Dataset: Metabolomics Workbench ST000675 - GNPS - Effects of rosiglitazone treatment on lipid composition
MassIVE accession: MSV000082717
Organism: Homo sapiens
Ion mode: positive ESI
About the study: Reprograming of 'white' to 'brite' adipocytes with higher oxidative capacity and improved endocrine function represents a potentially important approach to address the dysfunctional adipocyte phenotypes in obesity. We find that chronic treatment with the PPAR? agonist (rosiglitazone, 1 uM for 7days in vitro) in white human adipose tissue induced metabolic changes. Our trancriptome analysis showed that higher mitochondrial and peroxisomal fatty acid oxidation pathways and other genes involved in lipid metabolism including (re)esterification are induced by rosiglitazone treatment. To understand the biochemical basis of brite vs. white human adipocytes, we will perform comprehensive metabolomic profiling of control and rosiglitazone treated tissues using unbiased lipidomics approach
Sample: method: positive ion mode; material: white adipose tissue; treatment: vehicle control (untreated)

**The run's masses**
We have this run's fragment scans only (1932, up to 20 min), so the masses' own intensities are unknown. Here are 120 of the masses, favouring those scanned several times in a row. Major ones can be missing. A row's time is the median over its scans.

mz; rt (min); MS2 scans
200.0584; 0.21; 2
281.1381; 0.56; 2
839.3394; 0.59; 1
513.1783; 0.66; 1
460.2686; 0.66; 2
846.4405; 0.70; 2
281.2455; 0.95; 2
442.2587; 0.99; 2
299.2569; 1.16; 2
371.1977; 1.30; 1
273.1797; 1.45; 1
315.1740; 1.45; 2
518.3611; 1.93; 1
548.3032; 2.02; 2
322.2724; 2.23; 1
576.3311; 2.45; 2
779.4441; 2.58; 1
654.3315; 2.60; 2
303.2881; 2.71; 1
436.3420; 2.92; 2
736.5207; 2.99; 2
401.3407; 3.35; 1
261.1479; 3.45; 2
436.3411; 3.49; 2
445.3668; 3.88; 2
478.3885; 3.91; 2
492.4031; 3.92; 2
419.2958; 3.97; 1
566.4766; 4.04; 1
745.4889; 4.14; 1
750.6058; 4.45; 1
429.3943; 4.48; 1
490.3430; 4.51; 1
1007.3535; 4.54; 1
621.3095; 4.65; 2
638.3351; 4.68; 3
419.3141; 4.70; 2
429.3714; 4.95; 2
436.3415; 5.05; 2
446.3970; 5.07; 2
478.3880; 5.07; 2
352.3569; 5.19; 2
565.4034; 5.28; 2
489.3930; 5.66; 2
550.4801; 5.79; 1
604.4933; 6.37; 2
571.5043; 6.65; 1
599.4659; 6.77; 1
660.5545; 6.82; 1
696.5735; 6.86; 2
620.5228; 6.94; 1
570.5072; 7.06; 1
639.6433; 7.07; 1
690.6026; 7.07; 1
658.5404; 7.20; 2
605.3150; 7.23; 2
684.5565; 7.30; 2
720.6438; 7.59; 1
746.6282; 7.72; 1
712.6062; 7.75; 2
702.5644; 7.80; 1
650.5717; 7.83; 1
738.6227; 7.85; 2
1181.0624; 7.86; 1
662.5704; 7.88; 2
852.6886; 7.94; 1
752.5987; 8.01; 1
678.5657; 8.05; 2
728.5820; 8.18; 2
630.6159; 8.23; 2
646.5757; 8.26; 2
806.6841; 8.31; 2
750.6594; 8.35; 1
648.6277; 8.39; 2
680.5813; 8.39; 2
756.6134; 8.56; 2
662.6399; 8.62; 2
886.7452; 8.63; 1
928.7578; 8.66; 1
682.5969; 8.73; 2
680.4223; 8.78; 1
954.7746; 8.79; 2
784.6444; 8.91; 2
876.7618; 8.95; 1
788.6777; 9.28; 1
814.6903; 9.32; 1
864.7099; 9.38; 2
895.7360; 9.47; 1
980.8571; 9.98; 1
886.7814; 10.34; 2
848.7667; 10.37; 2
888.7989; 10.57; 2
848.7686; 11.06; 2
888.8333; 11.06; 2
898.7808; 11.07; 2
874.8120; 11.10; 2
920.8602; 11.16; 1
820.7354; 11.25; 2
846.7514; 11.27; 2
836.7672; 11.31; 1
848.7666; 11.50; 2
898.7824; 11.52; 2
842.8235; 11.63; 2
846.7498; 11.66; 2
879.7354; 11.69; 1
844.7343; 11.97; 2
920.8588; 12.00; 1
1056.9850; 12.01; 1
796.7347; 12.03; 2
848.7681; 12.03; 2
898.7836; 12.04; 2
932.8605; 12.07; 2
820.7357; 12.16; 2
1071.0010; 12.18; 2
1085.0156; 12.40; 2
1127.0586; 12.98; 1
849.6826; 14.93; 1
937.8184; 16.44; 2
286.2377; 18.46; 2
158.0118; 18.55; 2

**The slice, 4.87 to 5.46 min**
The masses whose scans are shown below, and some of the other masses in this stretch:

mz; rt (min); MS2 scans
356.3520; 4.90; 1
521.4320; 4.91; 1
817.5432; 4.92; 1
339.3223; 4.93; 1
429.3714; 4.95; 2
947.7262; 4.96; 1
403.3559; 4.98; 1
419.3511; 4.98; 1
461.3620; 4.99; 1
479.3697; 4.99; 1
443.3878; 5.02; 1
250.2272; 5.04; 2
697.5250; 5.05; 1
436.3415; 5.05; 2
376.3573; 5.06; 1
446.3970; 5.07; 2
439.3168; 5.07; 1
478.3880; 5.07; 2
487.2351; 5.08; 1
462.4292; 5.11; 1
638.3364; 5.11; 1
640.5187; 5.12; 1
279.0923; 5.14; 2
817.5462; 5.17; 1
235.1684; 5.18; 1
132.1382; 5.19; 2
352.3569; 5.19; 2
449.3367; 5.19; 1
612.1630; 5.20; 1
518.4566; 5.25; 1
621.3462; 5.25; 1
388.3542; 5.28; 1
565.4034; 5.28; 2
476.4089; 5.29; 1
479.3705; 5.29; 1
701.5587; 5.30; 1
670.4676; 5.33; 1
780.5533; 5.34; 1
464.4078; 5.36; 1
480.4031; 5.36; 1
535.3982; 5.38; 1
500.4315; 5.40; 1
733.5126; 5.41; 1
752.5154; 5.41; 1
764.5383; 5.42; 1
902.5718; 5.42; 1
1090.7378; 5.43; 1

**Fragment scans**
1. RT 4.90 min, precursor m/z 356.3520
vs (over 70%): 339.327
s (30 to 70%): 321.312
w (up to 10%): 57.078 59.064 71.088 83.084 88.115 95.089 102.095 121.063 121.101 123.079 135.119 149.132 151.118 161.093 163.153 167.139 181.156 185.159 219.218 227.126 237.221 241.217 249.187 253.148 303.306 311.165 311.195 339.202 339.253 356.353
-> Composition C22H46NO2+; not identified further. (p = 1.00).
Fragment ions: 121.101: C9H13+; 149.132: C11H17+; 303.306: C22H39+; 339.327: C22H43O2+; 356.353: C22H46NO2+ precursor

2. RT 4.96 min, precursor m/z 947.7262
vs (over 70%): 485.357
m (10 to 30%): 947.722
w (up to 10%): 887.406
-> Ion formula probably C58H100NaO8+. Another ion of the same compound would help confirm this. (p = 0.55).
Fragment ions: 485.357: C29H50NaO4+; 947.722: C58H100NaO8+ precursor

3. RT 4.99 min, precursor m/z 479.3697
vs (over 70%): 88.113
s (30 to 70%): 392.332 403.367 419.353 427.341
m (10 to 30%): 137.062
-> Neutral losses: C2H4O2 to 419.353. By mass alone: 88.113 C5H14N+.

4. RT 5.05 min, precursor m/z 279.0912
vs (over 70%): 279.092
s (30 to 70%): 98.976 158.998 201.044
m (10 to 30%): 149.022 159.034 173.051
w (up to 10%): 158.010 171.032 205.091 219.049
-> Composition C18H16OP+; not identified further.

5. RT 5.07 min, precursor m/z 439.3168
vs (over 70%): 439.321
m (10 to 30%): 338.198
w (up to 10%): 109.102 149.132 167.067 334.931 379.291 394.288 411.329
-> By mass alone: 149.132 C11H17+, 109.102 C8H13+.

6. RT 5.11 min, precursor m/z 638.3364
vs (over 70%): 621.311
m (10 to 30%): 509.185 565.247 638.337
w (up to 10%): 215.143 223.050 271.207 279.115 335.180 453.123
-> Ion formula probably C33H54NO7P2+. (p = 0.59).
Fragment ions: 223.050: C4H17O6P2+; 453.123: C21H27O7P2+; 509.185: C25H35O7P2+; 565.247: C29H43O7P2+; 621.311: C33H51O7P2+; 638.337: C33H54NO7P2+ precursor
Ranked candidates for C33H50O7P2 [M+NH4]+: CC(C)(C)c1ccc(OP2OCC3(CO2)COP(=O)(Oc2ccc(C(C)(C)C)cc2C(C)(C)C)OC3)c(C(C)(C)C)c1 37%; not listed 63%

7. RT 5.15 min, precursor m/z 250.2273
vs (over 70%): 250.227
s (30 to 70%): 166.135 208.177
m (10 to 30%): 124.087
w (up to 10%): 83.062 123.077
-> C15H28N3+; most likely C15H27N3 as [M+H]+. No structure assigned. (p = 0.87).
Fragment ions: 124.087: C6H10N3+; 166.135: C9H16N3+; 250.227: C15H28N3+ precursor

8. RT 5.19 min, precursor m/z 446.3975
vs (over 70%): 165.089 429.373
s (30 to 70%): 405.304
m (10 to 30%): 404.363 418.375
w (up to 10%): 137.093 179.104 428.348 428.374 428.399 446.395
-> Ion formula probably C29H52NO2+. Another ion of the same compound would help confirm this.

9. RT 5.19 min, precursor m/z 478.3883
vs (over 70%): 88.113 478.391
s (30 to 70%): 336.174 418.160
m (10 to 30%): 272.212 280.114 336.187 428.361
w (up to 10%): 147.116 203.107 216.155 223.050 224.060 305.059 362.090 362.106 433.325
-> Ion formula probably C29H52NO4+.

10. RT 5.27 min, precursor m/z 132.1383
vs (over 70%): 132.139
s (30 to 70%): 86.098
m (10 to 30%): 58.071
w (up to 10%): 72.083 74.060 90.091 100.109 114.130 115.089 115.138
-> Composition C7H18NO+; not identified further. A better scan would help confirm this.

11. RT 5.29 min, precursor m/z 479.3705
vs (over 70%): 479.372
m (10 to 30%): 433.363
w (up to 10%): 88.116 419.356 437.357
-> Composition C27H52NaO5+; not identified further. Another ion of the same compound would help confirm this.

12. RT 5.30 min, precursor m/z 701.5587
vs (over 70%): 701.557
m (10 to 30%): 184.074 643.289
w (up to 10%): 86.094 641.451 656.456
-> SM 34:2;O2, C39H77N2O6P, [M+H]+; sphingomyelin by its class-specific fragments. Only the total of carbons and double bonds is known.
Fragment ions: 184.074: C5H15NO4P+; 701.557: C39H78N2O6P+ precursor

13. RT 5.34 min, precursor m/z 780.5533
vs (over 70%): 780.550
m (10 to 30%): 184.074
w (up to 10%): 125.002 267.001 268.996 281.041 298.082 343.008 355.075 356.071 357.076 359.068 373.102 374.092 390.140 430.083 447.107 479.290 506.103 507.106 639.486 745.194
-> phosphatidylcholine; PC 36:5; C44H78NO8P; [M+H]+.
Fragment ions: 184.074: C5H15NO4P+; 281.041: C9H14O8P+; 479.290: C27H44O5P+; 780.550: C44H79NO8P+ precursor

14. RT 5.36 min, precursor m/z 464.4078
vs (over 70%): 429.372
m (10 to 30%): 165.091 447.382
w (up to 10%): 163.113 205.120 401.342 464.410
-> Composition C29H54NO3+; not identified further. (p = 0.99). Likely class: Prenol lipids.
Fragment ions: 165.091: C10H13O2+; 429.372: C29H49O2+; 447.382: C29H51O3+; 464.410: C29H54NO3+ precursor

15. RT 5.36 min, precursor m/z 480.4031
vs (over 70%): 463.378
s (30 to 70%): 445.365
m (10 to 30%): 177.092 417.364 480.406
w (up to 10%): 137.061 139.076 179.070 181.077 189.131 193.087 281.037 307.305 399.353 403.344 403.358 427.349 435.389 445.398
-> Composition C29H54NO4+; not identified further. (p = 1.00).
Fragment ions: 177.092: C11H13O2+; 445.365: C29H49O3+; 463.378: C29H51O4+; 480.406: C29H54NO4+ precursor

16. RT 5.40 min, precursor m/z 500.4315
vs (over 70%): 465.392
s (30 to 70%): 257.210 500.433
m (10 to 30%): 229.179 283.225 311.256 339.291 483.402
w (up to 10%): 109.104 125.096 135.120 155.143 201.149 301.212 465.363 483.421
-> [M+NH4]+ of DG 26:1, C29H54O5 (rule-based lipid annotation).
Fragment ions: 201.149: C11H21O3+; 229.179: C13H25O3+; 257.210: C15H29O3+; 283.225: C17H31O3+; 311.256: C19H35O3+; 339.291: C21H39O3+; 465.392: C29H53O4+; 483.402: C29H55O5+; 500.433: C29H58NO5+ precursor

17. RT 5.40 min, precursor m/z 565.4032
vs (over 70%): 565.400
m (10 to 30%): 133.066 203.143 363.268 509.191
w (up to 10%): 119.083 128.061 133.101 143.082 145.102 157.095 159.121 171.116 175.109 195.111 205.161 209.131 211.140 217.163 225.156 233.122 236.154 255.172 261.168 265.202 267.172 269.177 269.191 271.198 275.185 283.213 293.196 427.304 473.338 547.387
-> [M+H]+ of C40H52O2; a weak lead is Canthaxanthin (Euglenanone), CC(C=CC=C(C)C=CC1=C(C)C(=O)CCC1(C)C)=CC=CC=C(C)C=CC=C(C)C=CC1=C(C)C(=O)CCC1(C)C or something close to it.

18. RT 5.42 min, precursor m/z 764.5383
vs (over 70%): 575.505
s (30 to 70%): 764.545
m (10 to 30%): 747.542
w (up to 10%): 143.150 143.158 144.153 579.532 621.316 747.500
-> Lipid: PG 34:2 (C40H75O10P, [M+NH4]+).
Fragment ions: 575.505: C37H67O4+; 579.532: C37H71O4+; 764.545: C40H79NO10P+ precursor

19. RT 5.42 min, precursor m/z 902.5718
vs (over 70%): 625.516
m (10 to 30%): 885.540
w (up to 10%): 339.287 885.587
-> C47H85NO13P+; most likely C47H81O13P as [M+NH4]+. No structure assigned. (p = 1.00). Likely class: Glycerophospholipids.
Fragment ions: 339.287: C21H39O3+

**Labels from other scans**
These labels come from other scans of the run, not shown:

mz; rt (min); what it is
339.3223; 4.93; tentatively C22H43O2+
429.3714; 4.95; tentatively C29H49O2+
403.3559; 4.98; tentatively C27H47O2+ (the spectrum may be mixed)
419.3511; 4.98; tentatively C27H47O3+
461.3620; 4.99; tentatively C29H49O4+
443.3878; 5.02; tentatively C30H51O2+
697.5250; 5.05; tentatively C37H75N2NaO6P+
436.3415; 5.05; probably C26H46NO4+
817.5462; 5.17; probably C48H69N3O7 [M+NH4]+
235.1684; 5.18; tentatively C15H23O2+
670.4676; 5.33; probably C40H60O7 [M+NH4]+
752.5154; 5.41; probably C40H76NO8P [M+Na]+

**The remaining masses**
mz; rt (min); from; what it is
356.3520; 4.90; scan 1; C22H46NO2+
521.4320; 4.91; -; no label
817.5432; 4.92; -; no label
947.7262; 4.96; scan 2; tentatively C58H100NaO8+
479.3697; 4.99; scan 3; no label
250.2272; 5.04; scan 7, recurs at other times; probably C15H27N3 [M+H]+ (perhaps background, or a peak's tail)
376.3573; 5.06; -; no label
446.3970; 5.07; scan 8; tentatively C29H52NO2+
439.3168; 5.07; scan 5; no label
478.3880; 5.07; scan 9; tentatively C29H52NO4+
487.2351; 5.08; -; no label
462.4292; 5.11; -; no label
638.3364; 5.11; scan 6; tentatively C33H54NO7P2+
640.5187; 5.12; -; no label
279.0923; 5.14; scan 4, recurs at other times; probably C18H16OP+ (perhaps background, or a peak's tail)
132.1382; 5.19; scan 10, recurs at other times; probably C7H18NO+ (perhaps background, or a peak's tail)
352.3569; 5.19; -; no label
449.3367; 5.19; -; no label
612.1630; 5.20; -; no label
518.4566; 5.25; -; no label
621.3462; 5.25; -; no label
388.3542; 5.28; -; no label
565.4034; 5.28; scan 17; tentatively Canthaxanthin (Euglenanone) or an isomer, C40H52O2 [M+H]+
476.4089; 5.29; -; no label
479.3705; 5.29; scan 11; probably C27H52NaO5+
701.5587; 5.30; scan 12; SM 34:2;O2, C39H77N2O6P [M+H]+
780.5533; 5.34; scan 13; PC 36:5, C44H78NO8P [M+H]+
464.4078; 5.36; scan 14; C29H54NO3+
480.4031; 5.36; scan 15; C29H54NO4+
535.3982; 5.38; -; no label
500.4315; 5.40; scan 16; DG 26:1, C29H54O5 [M+NH4]+
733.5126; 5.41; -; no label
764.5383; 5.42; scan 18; PG 34:2 or its isomer BMP, C40H75O10P [M+NH4]+
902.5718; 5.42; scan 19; probably C47H81O13P [M+NH4]+
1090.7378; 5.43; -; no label